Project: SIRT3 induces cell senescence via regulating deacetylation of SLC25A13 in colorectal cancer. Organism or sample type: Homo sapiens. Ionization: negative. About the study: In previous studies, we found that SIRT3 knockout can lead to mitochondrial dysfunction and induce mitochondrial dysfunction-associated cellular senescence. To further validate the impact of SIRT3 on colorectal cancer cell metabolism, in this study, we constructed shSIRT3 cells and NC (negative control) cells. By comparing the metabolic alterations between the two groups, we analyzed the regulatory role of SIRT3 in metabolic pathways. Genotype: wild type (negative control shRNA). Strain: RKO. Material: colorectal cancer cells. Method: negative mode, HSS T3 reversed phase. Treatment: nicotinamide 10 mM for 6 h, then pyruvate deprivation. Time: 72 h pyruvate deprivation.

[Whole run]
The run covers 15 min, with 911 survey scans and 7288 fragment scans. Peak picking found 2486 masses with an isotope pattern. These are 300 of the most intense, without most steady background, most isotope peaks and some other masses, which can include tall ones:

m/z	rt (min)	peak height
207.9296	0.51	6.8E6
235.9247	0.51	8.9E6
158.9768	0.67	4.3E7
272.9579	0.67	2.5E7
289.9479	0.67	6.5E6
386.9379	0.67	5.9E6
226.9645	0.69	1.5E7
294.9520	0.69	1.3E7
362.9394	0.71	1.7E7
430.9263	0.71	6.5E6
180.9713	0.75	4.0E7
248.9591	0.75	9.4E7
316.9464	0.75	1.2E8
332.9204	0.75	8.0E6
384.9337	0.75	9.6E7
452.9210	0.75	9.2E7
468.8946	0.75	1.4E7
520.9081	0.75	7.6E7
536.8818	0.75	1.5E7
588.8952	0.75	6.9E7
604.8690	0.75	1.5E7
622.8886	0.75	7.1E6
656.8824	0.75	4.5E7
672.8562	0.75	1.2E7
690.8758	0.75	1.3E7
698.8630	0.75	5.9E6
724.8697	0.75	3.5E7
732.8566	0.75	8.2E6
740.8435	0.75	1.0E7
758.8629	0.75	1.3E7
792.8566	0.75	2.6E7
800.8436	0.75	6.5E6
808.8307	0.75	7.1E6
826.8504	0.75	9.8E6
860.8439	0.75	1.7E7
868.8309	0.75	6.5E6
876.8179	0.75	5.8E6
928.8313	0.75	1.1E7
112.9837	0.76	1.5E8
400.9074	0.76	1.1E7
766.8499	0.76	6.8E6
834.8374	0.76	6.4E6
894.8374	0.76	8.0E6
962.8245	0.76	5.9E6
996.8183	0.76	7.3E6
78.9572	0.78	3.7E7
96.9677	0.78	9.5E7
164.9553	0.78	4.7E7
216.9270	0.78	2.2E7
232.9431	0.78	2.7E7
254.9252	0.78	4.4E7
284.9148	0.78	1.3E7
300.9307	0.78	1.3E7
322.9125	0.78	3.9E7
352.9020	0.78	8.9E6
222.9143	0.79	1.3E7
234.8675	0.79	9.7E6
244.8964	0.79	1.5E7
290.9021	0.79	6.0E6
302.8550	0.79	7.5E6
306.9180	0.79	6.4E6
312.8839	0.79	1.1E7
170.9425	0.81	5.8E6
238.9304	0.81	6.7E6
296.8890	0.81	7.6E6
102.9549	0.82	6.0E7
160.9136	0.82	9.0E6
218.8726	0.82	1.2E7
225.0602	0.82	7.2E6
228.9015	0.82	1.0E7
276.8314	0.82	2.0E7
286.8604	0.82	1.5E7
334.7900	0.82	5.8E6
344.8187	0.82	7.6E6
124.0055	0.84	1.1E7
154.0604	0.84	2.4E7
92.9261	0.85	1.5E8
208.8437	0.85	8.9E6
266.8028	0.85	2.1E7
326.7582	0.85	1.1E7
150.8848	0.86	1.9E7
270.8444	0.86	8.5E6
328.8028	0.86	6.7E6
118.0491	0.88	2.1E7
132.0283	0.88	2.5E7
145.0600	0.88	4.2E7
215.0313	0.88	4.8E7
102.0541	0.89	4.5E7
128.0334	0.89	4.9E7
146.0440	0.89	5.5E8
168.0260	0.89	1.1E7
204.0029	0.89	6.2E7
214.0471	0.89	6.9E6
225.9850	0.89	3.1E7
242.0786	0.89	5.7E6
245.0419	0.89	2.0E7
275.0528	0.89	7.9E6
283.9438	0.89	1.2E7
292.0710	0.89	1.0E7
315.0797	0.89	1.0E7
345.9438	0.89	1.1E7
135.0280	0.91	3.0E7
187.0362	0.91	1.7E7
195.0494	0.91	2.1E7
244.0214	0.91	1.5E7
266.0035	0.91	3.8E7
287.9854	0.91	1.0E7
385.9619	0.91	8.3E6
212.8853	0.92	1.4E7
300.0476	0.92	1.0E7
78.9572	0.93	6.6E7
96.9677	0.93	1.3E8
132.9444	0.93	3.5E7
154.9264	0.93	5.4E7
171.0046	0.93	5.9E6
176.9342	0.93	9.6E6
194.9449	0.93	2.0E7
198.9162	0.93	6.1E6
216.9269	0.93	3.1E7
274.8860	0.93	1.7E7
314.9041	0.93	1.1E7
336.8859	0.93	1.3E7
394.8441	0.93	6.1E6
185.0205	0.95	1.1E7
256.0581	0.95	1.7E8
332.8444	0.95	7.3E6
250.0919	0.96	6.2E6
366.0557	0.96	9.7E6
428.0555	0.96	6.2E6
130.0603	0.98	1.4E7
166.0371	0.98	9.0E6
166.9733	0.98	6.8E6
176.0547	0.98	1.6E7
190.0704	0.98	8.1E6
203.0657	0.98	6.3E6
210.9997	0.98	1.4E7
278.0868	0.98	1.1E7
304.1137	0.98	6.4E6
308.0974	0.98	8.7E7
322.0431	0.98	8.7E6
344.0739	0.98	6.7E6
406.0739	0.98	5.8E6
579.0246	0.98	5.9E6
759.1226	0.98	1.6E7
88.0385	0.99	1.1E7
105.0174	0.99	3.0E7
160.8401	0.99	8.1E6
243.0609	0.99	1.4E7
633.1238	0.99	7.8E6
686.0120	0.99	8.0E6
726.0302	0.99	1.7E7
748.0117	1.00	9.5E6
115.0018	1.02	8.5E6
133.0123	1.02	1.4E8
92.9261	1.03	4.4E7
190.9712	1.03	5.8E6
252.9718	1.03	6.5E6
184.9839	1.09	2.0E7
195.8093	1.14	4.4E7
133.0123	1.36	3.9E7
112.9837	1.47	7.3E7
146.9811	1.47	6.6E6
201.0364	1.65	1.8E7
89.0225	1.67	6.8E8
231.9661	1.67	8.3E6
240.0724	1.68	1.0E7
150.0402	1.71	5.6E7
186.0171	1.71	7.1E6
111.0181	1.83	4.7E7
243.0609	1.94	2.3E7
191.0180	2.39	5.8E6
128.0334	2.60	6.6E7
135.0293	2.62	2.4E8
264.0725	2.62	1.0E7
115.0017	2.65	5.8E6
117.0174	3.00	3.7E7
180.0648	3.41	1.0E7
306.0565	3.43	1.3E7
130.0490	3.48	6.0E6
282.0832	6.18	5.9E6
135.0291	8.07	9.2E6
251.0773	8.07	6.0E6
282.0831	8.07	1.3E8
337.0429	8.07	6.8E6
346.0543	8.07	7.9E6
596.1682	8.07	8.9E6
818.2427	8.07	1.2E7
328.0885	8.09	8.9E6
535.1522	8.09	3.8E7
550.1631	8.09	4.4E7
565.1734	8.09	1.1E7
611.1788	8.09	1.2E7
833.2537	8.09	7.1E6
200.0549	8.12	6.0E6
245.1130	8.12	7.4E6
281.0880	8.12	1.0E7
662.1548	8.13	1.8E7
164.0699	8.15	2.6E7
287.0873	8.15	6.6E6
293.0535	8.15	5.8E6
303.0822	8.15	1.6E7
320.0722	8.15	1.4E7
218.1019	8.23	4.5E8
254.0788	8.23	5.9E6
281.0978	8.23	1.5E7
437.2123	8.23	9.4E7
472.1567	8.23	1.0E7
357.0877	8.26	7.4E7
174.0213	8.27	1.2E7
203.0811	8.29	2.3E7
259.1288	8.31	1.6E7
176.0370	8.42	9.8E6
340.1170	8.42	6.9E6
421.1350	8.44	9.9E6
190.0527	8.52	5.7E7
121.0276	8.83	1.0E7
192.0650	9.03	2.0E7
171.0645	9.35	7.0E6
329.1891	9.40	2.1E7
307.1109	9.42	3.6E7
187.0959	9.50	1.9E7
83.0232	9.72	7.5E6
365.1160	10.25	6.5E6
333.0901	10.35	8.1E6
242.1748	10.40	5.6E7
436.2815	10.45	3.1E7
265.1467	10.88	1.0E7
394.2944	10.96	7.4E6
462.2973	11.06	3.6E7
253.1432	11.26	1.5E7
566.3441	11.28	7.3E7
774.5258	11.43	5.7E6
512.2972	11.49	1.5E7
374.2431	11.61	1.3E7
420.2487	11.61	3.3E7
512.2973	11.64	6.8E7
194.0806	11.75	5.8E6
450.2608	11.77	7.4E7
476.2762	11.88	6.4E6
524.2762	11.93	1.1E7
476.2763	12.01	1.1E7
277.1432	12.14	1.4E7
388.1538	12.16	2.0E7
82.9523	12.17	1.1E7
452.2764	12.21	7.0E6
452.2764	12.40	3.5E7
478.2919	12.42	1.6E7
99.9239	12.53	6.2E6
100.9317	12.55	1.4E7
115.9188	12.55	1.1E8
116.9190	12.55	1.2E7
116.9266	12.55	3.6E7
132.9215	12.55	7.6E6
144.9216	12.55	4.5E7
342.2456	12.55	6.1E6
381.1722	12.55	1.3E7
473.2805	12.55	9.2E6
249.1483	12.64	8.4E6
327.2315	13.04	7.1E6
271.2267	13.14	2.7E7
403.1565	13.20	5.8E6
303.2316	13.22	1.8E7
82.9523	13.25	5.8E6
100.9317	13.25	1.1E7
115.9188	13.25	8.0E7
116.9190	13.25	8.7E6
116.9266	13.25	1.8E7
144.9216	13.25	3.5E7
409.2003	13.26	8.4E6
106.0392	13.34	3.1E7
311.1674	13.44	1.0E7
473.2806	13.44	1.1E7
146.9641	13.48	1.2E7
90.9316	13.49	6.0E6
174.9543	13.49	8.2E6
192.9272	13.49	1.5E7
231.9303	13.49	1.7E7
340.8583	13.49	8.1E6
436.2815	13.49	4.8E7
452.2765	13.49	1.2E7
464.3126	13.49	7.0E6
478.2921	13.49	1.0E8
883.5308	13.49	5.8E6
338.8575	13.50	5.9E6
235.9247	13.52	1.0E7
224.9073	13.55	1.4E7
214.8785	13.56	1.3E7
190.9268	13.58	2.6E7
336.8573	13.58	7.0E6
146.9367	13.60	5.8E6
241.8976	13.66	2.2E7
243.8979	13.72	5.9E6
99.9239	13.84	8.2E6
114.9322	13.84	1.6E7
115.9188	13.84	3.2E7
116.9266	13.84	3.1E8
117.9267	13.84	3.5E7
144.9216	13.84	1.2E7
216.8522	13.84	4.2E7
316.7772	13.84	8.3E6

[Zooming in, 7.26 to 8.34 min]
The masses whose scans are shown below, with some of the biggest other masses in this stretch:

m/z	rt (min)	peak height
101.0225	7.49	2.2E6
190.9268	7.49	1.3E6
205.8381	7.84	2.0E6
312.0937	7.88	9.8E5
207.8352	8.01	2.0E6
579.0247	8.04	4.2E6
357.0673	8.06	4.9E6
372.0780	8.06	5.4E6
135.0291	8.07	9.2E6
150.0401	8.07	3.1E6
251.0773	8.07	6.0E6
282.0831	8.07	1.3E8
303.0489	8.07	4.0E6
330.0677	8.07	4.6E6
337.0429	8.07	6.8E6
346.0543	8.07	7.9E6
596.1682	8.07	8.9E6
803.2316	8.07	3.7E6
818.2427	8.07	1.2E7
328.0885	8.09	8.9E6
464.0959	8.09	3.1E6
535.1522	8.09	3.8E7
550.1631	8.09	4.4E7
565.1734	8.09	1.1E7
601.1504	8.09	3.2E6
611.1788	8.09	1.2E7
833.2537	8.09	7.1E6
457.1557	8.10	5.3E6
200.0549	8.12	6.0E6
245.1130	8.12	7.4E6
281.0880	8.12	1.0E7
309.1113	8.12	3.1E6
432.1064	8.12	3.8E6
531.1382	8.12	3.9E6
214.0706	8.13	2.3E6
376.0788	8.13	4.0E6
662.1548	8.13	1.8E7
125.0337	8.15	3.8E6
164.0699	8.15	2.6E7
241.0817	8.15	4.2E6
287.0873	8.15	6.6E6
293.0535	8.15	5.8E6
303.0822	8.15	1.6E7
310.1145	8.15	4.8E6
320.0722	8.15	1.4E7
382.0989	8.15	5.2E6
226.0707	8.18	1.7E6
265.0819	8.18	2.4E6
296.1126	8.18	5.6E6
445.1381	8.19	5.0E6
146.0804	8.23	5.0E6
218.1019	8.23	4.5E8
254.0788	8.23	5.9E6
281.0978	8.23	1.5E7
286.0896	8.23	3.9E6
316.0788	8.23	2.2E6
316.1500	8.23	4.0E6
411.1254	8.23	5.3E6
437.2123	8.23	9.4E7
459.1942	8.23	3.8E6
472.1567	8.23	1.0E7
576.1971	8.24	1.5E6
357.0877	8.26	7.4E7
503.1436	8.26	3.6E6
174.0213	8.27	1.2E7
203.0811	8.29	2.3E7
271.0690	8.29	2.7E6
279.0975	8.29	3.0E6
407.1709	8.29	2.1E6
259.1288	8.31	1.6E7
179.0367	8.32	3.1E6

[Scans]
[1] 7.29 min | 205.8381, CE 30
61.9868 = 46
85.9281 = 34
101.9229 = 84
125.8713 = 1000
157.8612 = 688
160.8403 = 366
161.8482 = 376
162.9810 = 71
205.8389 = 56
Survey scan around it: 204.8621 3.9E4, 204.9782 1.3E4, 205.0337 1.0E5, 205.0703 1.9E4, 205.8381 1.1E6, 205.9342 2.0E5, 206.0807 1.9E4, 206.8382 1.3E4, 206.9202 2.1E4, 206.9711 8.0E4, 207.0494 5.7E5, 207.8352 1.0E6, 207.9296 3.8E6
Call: Likely inorganic or metal-containing ion.

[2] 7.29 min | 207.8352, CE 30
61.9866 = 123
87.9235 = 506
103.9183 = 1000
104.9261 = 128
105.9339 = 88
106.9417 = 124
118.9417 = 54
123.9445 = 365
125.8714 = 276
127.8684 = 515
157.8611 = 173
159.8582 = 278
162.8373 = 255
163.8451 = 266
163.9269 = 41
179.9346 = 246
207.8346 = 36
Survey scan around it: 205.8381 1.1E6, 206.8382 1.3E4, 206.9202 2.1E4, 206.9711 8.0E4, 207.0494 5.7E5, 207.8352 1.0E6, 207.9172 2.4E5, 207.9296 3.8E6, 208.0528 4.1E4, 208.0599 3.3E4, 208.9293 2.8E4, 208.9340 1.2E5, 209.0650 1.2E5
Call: Likely inorganic or metal-containing ion. The spectrum may be mixed.

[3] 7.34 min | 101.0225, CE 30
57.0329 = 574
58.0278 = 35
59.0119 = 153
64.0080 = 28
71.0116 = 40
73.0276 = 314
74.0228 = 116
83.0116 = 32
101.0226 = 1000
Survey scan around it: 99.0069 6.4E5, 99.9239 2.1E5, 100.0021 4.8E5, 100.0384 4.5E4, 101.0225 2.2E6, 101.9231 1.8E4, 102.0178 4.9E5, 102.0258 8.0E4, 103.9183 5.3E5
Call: Precursor loses CO to 73.0276, C2H2O to 59.0119, CO2 to 57.0329.

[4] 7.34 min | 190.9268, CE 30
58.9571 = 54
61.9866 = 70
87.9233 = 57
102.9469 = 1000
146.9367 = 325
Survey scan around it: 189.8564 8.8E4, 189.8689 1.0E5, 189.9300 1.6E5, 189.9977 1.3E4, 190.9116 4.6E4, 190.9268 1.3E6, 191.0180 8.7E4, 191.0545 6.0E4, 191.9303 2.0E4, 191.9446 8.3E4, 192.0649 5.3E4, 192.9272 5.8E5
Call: Likely inorganic or metal-containing ion.

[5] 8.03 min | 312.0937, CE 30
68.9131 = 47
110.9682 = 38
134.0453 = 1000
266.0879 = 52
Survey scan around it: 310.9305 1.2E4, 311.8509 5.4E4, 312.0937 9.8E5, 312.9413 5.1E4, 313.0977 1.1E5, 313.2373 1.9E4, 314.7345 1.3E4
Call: The ion is C11H14N5O6-.
Peak formulas, by exact mass:
  m/z 266.0879 C10H12N5O4- (CH2O2 lost)

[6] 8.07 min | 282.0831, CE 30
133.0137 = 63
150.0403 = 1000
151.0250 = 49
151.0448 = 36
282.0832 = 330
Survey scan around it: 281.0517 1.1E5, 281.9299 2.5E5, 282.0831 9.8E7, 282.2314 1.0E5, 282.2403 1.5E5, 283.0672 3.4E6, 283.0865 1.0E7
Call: [M-H]- of C10H13N5O5; probably Guanosine, Nc1nc2c(ncn2C2OC(CO)C(O)C2O)c(=O)[nH]1 or a near isomer.
Chance of each structure for C10H13N5O5 [M-H]-:
  Guanosine, Nc1nc2c(ncn2C2OC(CO)C(O)C2O)c(=O)[nH]1 (33%)
  Crotonoside, Nc1nc(O)nc2c1ncn2C1OC(CO)C(O)C1O (6%)
  none of these (61%)
Peak formulas, by exact mass:
  m/z 151.0250 C5H3N4O2- (C5H9NO3 lost)
  m/z 282.0832 C10H12N5O5- precursor

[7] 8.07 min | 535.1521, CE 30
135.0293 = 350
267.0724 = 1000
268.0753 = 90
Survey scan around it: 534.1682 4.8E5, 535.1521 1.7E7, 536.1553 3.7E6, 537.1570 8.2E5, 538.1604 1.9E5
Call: The ion is C20H23N8O10-. Likely class: Purine nucleosides.

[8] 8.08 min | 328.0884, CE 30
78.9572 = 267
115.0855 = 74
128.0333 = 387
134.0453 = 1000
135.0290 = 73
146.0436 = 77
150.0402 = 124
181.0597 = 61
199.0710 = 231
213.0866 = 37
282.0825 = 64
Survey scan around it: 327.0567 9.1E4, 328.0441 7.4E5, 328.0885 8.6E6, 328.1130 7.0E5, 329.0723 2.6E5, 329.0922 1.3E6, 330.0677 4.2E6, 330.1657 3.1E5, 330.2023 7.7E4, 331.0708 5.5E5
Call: Comes out with scan 6, and together they fit one molecule, C10H13N5O5, as [M-H]- there and [M+HCOO]- here. The ion is then C11H14N5O7-.
Peak formulas, by exact mass:
  m/z 135.0290 C4H7O5- (C7H7N5O2 lost)
  m/z 181.0597 C8H9N2O3- (C3H5N3O4 lost)
  m/z 199.0710 C8H11N2O4- (C3H3N3O3 lost)
  m/z 282.0825 C10H12N5O5- (CH2O2 lost)

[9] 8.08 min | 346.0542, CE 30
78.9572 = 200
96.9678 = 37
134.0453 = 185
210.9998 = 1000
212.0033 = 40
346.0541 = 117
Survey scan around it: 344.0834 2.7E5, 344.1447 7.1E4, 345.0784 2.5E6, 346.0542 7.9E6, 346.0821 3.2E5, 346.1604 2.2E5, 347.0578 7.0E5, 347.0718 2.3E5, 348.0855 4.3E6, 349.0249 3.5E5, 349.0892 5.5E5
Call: 3'-AMP, Nc1ncnc2c1ncn2C1OC(CO)C(OP(=O)(O)O)C1O or a close isomer (C10H14N5O7P, [M-H]-).
Peak formulas, by exact mass:
  m/z 210.9998 C5H8O7P- (C5H5N5 lost)
  m/z 346.0541 C10H13N5O7P- precursor

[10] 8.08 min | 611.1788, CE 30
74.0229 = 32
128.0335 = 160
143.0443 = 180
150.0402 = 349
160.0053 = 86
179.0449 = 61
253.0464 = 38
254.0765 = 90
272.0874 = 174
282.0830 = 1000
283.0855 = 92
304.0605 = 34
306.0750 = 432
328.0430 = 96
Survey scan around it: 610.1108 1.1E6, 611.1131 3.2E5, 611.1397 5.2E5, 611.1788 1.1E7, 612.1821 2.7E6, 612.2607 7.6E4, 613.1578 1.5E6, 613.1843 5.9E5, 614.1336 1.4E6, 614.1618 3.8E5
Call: The ion is C21H27N10O12-. This ion alone may not settle the call.
Peak formulas, by exact mass:
  m/z 128.0335 C5H6NO3-
  m/z 143.0443 C5H7N2O3-
  m/z 179.0449 C8H7N2O3-
  m/z 254.0765 C10H12N3O5-

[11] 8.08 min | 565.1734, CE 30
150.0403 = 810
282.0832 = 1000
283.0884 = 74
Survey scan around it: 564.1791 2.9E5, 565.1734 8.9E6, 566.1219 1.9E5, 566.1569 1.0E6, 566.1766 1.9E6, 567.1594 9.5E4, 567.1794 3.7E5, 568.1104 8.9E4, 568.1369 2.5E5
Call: Appears at about the same time as scan 6, and the two masses fit one molecule, C10H13N5O5, as [M-H]- there and [2M-H]- here. That would make the ion C20H25N10O10-.

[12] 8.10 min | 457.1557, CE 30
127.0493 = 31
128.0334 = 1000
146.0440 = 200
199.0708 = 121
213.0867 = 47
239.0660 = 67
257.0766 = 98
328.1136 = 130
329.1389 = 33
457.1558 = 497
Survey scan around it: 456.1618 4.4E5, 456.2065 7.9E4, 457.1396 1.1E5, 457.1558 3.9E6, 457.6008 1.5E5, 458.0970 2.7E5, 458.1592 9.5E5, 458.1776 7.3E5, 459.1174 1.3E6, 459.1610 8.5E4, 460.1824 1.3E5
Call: Likely formula C18H26N4O10 ([M-H]-, ion C18H25N4O10-).
Chance of each structure for C18H26N4O10 [M-H]-:
  CC(NC(=O)C1CCC(=O)N1)C(=O)NC(CCC(=O)O)C(=O)NC(CCC(=O)O)C(=O)O (in silico) (20%)
  none of these (80%)
Peak formulas, by exact mass:
  m/z 146.0440 C5H8NO4-
  m/z 199.0708 C8H11N2O4-
  m/z 213.0867 C9H13N2O4-
  m/z 239.0660 C10H11N2O5-
  m/z 257.0766 C10H13N2O6-
  m/z 328.1136 C13H18N3O7- (C5H7NO3 lost)
  m/z 457.1558 C18H25N4O10- precursor

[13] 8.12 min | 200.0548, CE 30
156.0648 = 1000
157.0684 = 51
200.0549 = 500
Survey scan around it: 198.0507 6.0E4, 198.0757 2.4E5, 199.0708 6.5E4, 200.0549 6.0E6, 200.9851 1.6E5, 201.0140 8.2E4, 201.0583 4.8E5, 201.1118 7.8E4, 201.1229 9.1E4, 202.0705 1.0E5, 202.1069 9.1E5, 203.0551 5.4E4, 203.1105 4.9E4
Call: Best ion formula, uncertain: C8H10NO5-.
Peak formulas, by exact mass:
  m/z 156.0648 C7H10NO3- (CO2 lost)
  m/z 200.0549 C8H10NO5- precursor

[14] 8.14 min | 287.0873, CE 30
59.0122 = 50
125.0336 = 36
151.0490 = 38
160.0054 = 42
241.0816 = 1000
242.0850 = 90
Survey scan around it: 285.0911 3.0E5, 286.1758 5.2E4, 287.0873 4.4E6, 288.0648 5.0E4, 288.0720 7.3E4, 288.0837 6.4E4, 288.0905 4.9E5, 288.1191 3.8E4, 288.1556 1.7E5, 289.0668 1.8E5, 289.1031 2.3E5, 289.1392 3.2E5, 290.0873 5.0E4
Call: The ion is C11H15N2O7-. This scan alone may not settle the call.
Peak formulas, by exact mass:
  m/z 241.0816 C10H13N2O5- (CH2O2 lost)

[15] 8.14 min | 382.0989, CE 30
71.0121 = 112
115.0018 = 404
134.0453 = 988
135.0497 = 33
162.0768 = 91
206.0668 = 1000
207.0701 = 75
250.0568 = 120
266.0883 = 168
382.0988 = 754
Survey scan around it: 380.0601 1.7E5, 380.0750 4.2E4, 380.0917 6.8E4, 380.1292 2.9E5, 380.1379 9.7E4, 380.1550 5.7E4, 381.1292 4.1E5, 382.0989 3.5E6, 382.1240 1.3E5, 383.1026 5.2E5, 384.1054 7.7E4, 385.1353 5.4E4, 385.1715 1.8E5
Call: [M-H]- of S-N6-succinyladenosine (C14H17N5O8); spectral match. O=C(O)CC(Nc1ncnc2c1ncn2C1OC(CO)C(O)C1O)C(=O)O.
Peak formulas, by exact mass:
  m/z 206.0668 C8H8N5O2- (C6H8O6 lost)
  m/z 250.0568 C9H8N5O4- (piece *n1cnc2c(NC(CC(=O)O)C(=O)O)ncnc21)
  m/z 266.0883 C10H12N5O4- (piece *Nc1ncnc2c1ncn2C1OC(CO)C(O)C1O)
  m/z 382.0988 C14H16N5O8- precursor

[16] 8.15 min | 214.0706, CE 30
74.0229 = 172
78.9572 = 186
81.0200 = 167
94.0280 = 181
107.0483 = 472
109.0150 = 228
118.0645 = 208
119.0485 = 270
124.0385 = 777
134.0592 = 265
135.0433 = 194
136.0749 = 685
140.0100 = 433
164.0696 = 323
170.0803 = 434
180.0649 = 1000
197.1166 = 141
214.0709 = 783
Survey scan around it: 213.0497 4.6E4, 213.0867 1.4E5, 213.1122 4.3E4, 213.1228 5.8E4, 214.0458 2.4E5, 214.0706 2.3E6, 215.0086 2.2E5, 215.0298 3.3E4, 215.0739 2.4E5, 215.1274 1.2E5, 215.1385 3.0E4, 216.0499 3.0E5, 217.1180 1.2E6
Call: Best ion formula, uncertain: C9H12NO5-. Possibly formed in the source.

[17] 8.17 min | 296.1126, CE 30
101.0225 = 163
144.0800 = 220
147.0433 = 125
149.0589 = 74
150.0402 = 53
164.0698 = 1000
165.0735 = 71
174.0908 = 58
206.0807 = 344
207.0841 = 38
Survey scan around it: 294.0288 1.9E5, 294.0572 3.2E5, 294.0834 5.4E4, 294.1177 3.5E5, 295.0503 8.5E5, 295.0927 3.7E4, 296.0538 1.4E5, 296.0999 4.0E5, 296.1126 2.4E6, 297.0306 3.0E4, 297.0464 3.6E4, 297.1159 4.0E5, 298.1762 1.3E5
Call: Likely formula C14H19NO6 ([M-H]-, ion C14H18NO6-).
Chance of each structure for C14H19NO6 [M-H]-:
  O=C(O)C(Cc1ccccc1)NC1OC(CO)C(O)C1O (25%)
  O=C(O)C(Cc1ccccc1)NCC(=O)C(O)C(O)CO (15%)
  O=C(O)C(Cc1ccccc1)NCC1(O)OCC(O)C1O (9%)
  O=C(O)C(Cc1ccccc1)NC1OCC(O)C(O)C1O (in silico) (4%)
  none of these (47%)
Peak formulas, by exact mass:
  m/z 144.0800 C10H10N- (C4H8O6 lost)
  m/z 147.0433 C9H7O2- (C5H11NO4 lost)
  m/z 149.0589 C9H9O2- (C5H9NO4 lost)
  m/z 150.0402 C4H8NO5- (C10H10O lost)
  m/z 164.0698 C9H10NO2- (C5H8O4 lost)
  m/z 174.0908 C11H12NO- (C3H6O5 lost)
  m/z 206.0807 C11H12NO3- (C3H6O3 lost)

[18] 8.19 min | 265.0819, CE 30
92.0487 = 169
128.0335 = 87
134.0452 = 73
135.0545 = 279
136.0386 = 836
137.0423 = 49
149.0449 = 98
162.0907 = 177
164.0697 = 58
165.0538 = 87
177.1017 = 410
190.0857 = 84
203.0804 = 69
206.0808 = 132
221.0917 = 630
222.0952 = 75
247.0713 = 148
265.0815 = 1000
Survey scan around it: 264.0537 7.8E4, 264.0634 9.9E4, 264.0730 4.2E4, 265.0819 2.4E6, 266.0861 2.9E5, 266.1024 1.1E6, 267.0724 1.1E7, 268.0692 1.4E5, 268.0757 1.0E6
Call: The ion is C12H13N2O5-.
Peak formulas, by exact mass:
  m/z 128.0335 C5H6NO3- (C7H7NO2 lost)
  m/z 134.0452 C4H8NO4- (C8H5NO lost)
  m/z 135.0545 C7H7N2O- (C5H6O4 lost)
  m/z 136.0386 C7H6NO2- (C5H7NO3 lost)
  m/z 149.0449 C5H9O5- (C7H4N2 lost)
  m/z 162.0907 C10H12NO- (C2HNO4 lost)
  m/z 164.0697 C9H10NO2- (C3H3NO3 lost)
  m/z 165.0538 C9H9O3- (C3H4N2O2 lost)
  m/z 177.1017 C10H13N2O- (C2O4 lost)
  m/z 190.0857 C11H12NO2- (CHNO3 lost)
  m/z 203.0804 C11H11N2O2- (CH2O3 lost)
  m/z 206.0808 C11H12NO3- (CHNO2 lost)
  m/z 221.0917 C11H13N2O3- (CO2 lost)
  m/z 247.0713 C12H11N2O4- (H2O lost)
  m/z 265.0815 C12H13N2O5- precursor

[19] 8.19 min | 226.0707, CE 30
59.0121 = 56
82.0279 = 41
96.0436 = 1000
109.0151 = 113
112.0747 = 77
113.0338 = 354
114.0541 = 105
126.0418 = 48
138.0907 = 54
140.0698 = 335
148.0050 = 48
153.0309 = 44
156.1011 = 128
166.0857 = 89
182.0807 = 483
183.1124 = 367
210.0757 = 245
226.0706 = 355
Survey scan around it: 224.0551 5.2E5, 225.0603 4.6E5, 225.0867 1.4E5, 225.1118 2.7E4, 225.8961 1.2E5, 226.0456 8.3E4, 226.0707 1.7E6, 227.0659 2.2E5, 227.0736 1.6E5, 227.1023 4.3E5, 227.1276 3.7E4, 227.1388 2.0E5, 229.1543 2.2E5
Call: Best ion formula, uncertain: C10H12NO5-. This ion alone may not settle the call.

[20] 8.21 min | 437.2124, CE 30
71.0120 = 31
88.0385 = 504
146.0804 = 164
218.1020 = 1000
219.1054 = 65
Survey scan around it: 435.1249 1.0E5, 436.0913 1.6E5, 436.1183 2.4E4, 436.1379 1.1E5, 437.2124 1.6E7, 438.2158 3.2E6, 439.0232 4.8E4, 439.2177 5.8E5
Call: The ion is C18H33N2O10-.
Peak formulas, by exact mass:
  m/z 146.0804 C6H12NO3-
  m/z 218.1020 C9H16NO5-

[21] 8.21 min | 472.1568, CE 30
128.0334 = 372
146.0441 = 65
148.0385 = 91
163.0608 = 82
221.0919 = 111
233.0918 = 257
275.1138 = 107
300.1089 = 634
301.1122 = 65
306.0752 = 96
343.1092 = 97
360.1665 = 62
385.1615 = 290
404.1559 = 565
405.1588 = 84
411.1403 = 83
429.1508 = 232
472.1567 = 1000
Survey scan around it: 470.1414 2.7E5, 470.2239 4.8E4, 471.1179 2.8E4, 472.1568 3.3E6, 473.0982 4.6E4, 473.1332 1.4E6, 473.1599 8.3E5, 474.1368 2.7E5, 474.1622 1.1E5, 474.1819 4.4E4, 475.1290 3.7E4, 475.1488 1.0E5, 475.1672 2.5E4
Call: Likely formula C20H23N7O7 ([M-H]-, ion C20H22N7O7-).
Chance of each structure for C20H23N7O7 [M-H]-:
  N=c1nc(O)c2c([nH]1)N=CC(CNc1ccc(C(=O)NC(CCC(=O)O)C(=O)O)cc1)N2CO (14%)
  CN1C(=O)c2nc(N)nc(=O)n2CC1CNc1ccc(C(=O)NC(CCC(=O)O)C(=O)O)cc1 (7%)
  Nc1nc(O)c2c(n1)NC(CNc1ccc(C(=O)NC(CCC(=O)O)C(=O)O)cc1)CN2C=O (4%)
  none of these (75%)
Peak formulas, by exact mass:
  m/z 146.0441 C5H8NO4-
  m/z 148.0385 C8H6NO2-
  m/z 221.0919 C11H13N2O3-
  m/z 233.0918 C12H13N2O3-
  m/z 275.1138 C13H15N4O3- (C7H7N3O4 lost)
  m/z 300.1089 C14H14N5O3- (C6H8N2O4 lost)
  m/z 404.1559 C18H22N5O6- (C2N2O lost)
  m/z 411.1403 C19H19N6O5- (CH3NO2 lost)
  m/z 429.1508 C19H21N6O6- (HNCO lost)
  m/z 472.1567 C20H22N7O7- precursor

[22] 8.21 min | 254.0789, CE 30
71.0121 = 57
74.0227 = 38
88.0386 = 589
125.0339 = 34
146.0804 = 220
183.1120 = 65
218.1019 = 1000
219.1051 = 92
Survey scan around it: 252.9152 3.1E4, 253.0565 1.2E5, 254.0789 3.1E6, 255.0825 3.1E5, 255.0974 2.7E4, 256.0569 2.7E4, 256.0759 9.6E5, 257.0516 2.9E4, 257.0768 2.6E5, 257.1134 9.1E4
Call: [M+Cl]- of C9H17NO5: pantothenic acid, CC(C)(CO)C(O)C(=O)NCCC(=O)O. This ion alone may not settle the call.
Peak formulas, by exact mass:
  m/z 146.0804 C6H12NO3- (piece *NC(=O)C(O)C(C)(C)CO)
  m/z 218.1019 C9H16NO5- (HCl lost)

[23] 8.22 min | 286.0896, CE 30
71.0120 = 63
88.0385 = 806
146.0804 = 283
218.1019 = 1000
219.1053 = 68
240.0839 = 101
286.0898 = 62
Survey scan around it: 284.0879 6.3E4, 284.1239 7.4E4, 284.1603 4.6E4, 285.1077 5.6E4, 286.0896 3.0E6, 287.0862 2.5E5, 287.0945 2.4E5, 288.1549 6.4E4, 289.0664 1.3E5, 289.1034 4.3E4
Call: Appears at about the same time as scan 22, and the two masses fit one molecule, C9H17NO5, as [M+Cl]- there and [M-H+HCOONa]- here. So this ion is probably C10H17NNaO7-.
Peak formulas, by exact mass:
  m/z 146.0804 C6H12NO3- (C4H5NaO4 lost)
  m/z 218.1019 C9H16NO5- (CHNaO2 lost)
  m/z 240.0839 C9H15NNaO5- (CH2O2 lost)
  m/z 286.0898 C10H17NNaO7- precursor

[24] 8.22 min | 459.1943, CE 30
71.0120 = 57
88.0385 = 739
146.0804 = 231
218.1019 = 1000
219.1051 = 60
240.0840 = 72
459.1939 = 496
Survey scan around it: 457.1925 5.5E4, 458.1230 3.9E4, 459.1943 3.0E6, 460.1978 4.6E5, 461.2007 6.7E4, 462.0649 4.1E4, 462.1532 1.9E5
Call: Comes out with scan 22, and together they fit one molecule, C9H17NO5, as [M+Cl]- there and [2M+Na-2H]- here. So this ion is probably C18H32N2NaO10-.
Peak formulas, by exact mass:
  m/z 146.0804 C6H12NO3-
  m/z 218.1019 C9H16NO5-
  m/z 240.0840 C9H15NNaO5-
  m/z 459.1939 C18H32N2NaO10- precursor

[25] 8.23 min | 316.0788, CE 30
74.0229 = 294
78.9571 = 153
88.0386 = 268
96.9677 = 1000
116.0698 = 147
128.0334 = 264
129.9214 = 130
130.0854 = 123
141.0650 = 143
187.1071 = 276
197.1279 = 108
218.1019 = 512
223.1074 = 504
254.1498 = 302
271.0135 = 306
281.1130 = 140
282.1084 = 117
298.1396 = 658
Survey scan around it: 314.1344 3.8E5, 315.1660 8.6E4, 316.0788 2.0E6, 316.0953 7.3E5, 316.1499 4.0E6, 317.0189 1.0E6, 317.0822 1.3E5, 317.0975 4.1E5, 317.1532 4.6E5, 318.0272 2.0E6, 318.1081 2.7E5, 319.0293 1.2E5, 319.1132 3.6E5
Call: Best ion formula, uncertain: C9H19NO9P-. The spectrum may be mixed.

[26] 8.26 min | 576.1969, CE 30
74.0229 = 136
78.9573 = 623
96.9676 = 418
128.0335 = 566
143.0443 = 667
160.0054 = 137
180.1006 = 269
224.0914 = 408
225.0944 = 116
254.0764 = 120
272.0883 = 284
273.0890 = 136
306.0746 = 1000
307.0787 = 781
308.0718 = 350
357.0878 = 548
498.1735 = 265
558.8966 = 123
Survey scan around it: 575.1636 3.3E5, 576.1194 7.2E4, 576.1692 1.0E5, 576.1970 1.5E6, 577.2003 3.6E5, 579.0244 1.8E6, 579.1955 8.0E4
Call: Not annotated.

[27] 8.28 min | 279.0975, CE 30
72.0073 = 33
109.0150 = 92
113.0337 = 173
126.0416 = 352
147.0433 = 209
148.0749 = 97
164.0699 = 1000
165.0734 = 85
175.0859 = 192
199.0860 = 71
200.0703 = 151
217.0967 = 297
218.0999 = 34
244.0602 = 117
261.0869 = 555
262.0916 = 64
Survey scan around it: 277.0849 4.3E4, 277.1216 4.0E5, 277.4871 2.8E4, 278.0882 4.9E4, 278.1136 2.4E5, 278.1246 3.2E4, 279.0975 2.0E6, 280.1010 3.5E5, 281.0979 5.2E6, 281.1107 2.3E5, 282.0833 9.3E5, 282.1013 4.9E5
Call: Asp-Phe, C13H16N2O5, [M-H]-, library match (level 2). SMILES C(Cc1ccccc1)(NC(=O)C(N)CC(=O)O)C(=O)O.
Peak formulas, by exact mass:
  m/z 126.0416 C5H6N2O2-•
  m/z 147.0433 C9H7O2- (piece *C(Cc1ccccc1)C(=O)O)
  m/z 148.0749 C9H10NO- (C4H5NO4 lost)
  m/z 164.0699 C9H10NO2- (piece *NC(Cc1ccccc1)C(=O)O)
  m/z 175.0859 C10H11N2O- (C3H4O4 lost)
  m/z 199.0860 C12H11N2O- (CH4O4 lost)
  m/z 200.0703 C12H10NO2- (CH5NO3 lost)
  m/z 217.0967 C12H13N2O2- (CH2O3 lost)
  m/z 244.0602 C13H10NO4- (H2O + NH3 lost)
  m/z 261.0869 C13H13N2O4- (H2O lost)

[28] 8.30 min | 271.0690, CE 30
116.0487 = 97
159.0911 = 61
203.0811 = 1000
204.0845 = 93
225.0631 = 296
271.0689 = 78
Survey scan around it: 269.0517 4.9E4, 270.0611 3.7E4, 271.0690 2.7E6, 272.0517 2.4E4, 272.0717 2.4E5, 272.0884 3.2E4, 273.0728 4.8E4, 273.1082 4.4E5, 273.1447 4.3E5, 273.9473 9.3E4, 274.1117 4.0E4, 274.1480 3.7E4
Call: The ion is C12H12N2NaO4-. This ion alone may not settle the call.
Peak formulas, by exact mass:
  m/z 159.0911 C10H11N2- (C2HNaO4 lost)
  m/z 203.0811 C11H11N2O2- (CHNaO2 lost)
  m/z 225.0631 C11H10N2NaO2- (CH2O2 lost)
  m/z 271.0689 C12H12N2NaO4- precursor

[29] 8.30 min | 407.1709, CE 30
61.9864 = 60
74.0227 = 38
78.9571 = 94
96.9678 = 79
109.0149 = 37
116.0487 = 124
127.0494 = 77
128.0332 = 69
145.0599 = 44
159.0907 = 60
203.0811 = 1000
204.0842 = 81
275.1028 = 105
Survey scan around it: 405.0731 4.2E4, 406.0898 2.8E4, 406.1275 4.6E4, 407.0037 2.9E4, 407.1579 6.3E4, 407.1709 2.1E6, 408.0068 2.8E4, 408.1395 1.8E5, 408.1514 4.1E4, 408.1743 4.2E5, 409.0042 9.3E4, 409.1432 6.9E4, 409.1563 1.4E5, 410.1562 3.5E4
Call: The ion is C22H23N4O4-. Likely class: Indoles and derivatives. This ion alone may not settle the call.
Peak formulas, by exact mass:
  m/z 127.0494 C5H7N2O2-
  m/z 145.0599 C5H9N2O3-
  m/z 159.0907 C10H11N2-
  m/z 203.0811 C11H11N2O2-
  m/z 275.1028 C14H15N2O4- (C8H8N2 lost)

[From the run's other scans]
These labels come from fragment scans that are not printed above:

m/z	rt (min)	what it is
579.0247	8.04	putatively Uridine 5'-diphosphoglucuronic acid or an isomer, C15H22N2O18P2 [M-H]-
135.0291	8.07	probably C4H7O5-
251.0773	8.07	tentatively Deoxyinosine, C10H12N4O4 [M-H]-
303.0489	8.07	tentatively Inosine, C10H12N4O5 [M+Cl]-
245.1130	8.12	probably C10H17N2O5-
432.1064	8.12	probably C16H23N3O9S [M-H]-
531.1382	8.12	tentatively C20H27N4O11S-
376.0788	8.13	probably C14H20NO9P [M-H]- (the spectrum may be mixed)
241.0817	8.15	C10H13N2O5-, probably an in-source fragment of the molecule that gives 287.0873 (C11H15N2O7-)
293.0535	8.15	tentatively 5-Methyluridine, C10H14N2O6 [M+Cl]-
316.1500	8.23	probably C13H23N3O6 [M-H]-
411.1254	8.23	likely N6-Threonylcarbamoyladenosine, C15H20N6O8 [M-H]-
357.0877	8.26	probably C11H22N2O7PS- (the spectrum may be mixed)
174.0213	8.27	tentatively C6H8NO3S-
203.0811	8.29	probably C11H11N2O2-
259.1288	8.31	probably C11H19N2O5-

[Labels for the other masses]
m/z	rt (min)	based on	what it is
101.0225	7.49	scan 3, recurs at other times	unassigned (perhaps background, or a peak's tail)
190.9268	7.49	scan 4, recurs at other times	probably an inorganic or metal-containing ion (perhaps background, or a peak's tail)
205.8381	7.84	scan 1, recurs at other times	probably an inorganic or metal-containing ion (perhaps background, or a peak's tail)
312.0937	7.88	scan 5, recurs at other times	C11H14N5O6- (perhaps background, or a peak's tail)
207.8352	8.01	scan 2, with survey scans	probably an isotope peak of 205.8381
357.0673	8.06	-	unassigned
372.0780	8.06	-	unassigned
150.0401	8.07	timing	probably an in-source fragment of the molecule that gives 282.0831 (likely Guanosine or an isomer)
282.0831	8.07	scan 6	likely Guanosine or an isomer, C10H13N5O5 [M-H]-
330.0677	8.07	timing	probably [M+NO3]- of the molecule that gives 303.0489 (tentatively Inosine)
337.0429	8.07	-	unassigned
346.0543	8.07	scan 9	3'-AMP or an isomer, C10H14N5O7P [M-H]-
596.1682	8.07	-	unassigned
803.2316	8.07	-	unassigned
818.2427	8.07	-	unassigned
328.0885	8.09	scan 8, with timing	probably [M+HCOO]- of the molecule that gives 282.0831 (likely Guanosine or an isomer)
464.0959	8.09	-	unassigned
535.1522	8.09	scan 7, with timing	probably [2M-H]- of the molecule that gives 303.0489 (tentatively Inosine)
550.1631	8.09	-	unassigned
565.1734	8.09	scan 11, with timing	probably [2M-H]- of the molecule that gives 282.0831 (likely Guanosine or an isomer)
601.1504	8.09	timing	probably [M+Cl]- of the molecule that gives 611.1788 (C20H26N10O10)
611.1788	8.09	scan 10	probably C21H27N10O12-, which with 601.1504 fits [M+HCOO]- of C20H26N10O10
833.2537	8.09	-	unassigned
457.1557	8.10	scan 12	probably C18H26N4O10 [M-H]-
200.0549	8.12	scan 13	tentatively C8H10NO5-
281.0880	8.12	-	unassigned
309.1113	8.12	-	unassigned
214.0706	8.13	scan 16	tentatively C9H12NO5-
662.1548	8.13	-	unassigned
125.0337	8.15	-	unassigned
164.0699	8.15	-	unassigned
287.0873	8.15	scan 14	probably C11H15N2O7-
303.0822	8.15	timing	probably [M+HCOO]- of the molecule that gives 293.0535 (tentatively 5-Methyluridine)
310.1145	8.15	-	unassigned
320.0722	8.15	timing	probably [M+NO3]- of the molecule that gives 293.0535 (tentatively 5-Methyluridine)
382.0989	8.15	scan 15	putatively S-N6-succinyladenosine, C14H17N5O8 [M-H]-
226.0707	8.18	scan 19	tentatively C10H12NO5-
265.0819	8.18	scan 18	C12H13N2O5-
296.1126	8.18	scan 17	probably C14H19NO6 [M-H]-
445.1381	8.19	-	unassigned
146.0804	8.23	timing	probably an in-source fragment of the molecule that gives 254.0788 (likely pantothenic acid)
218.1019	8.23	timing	probably [M-H]- of the molecule that gives 254.0788 (likely pantothenic acid)
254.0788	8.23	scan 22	likely pantothenic acid, C9H17NO5 [M+Cl]-
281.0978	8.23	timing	probably [M+NO3]- of the molecule that gives 254.0788 (likely pantothenic acid)
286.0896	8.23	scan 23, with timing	probably [M-H+HCOONa]- of the molecule that gives 254.0788 (likely pantothenic acid)
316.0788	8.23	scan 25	tentatively C9H19NO9P- (the spectrum may be mixed)
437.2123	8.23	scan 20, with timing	probably [2M-H]- of the molecule that gives 254.0788 (likely pantothenic acid)
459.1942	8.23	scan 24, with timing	probably [2M+Na-2H]- of the molecule that gives 254.0788 (likely pantothenic acid)
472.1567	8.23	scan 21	probably C20H23N7O7 [M-H]-
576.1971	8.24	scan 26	unassigned
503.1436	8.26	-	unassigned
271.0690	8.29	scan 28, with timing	probably [M-H+HCOONa]- of the molecule that gives 203.0811 (C11H12N2O2)
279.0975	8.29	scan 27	putatively Asp-Phe, C13H16N2O5 [M-H]-
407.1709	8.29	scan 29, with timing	probably [2M-H]- of the molecule that gives 203.0811 (C11H12N2O2)
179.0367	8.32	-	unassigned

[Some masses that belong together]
- At 8.07 min, 4 masses probably come from one molecule, likely Guanosine or an isomer (C10H13N5O5): 282.0831 [M-H]-, 328.0885 [M+HCOO]-, 565.1734 [2M-H]- and 150.0401 fragment.
- At 8.07 min, 3 masses probably come from one molecule, tentatively Inosine (C10H12N4O5): 303.0489 [M+Cl]-, 330.0677 [M+NO3]- and 535.1522 [2M-H]-.
- At 8.09 min, 2 masses probably come from one molecule, C20H26N10O10: 611.1788 [M+HCOO]- and 601.1504 [M+Cl]-.
- At 8.15 min, 3 masses probably come from one molecule, tentatively 5-Methyluridine (C10H14N2O6): 293.0535 [M+Cl]-, 303.0822 [M+HCOO]- and 320.0722 [M+NO3]-.
- At 8.23 min, 7 masses probably come from one molecule, likely pantothenic acid (C9H17NO5): 254.0788 [M+Cl]-, 218.1019 [M-H]-, 281.0978 [M+NO3]-, 286.0896 [M-H+HCOONa]-, 437.2123 [2M-H]-, 459.1942 [2M+Na-2H]- and 146.0804 fragment.
- At 8.29 min, 3 masses probably come from one molecule, C11H12N2O2: 203.0811 [M-H]-, 271.0690 [M-H+HCOONa]- and 407.1709 [2M-H]-.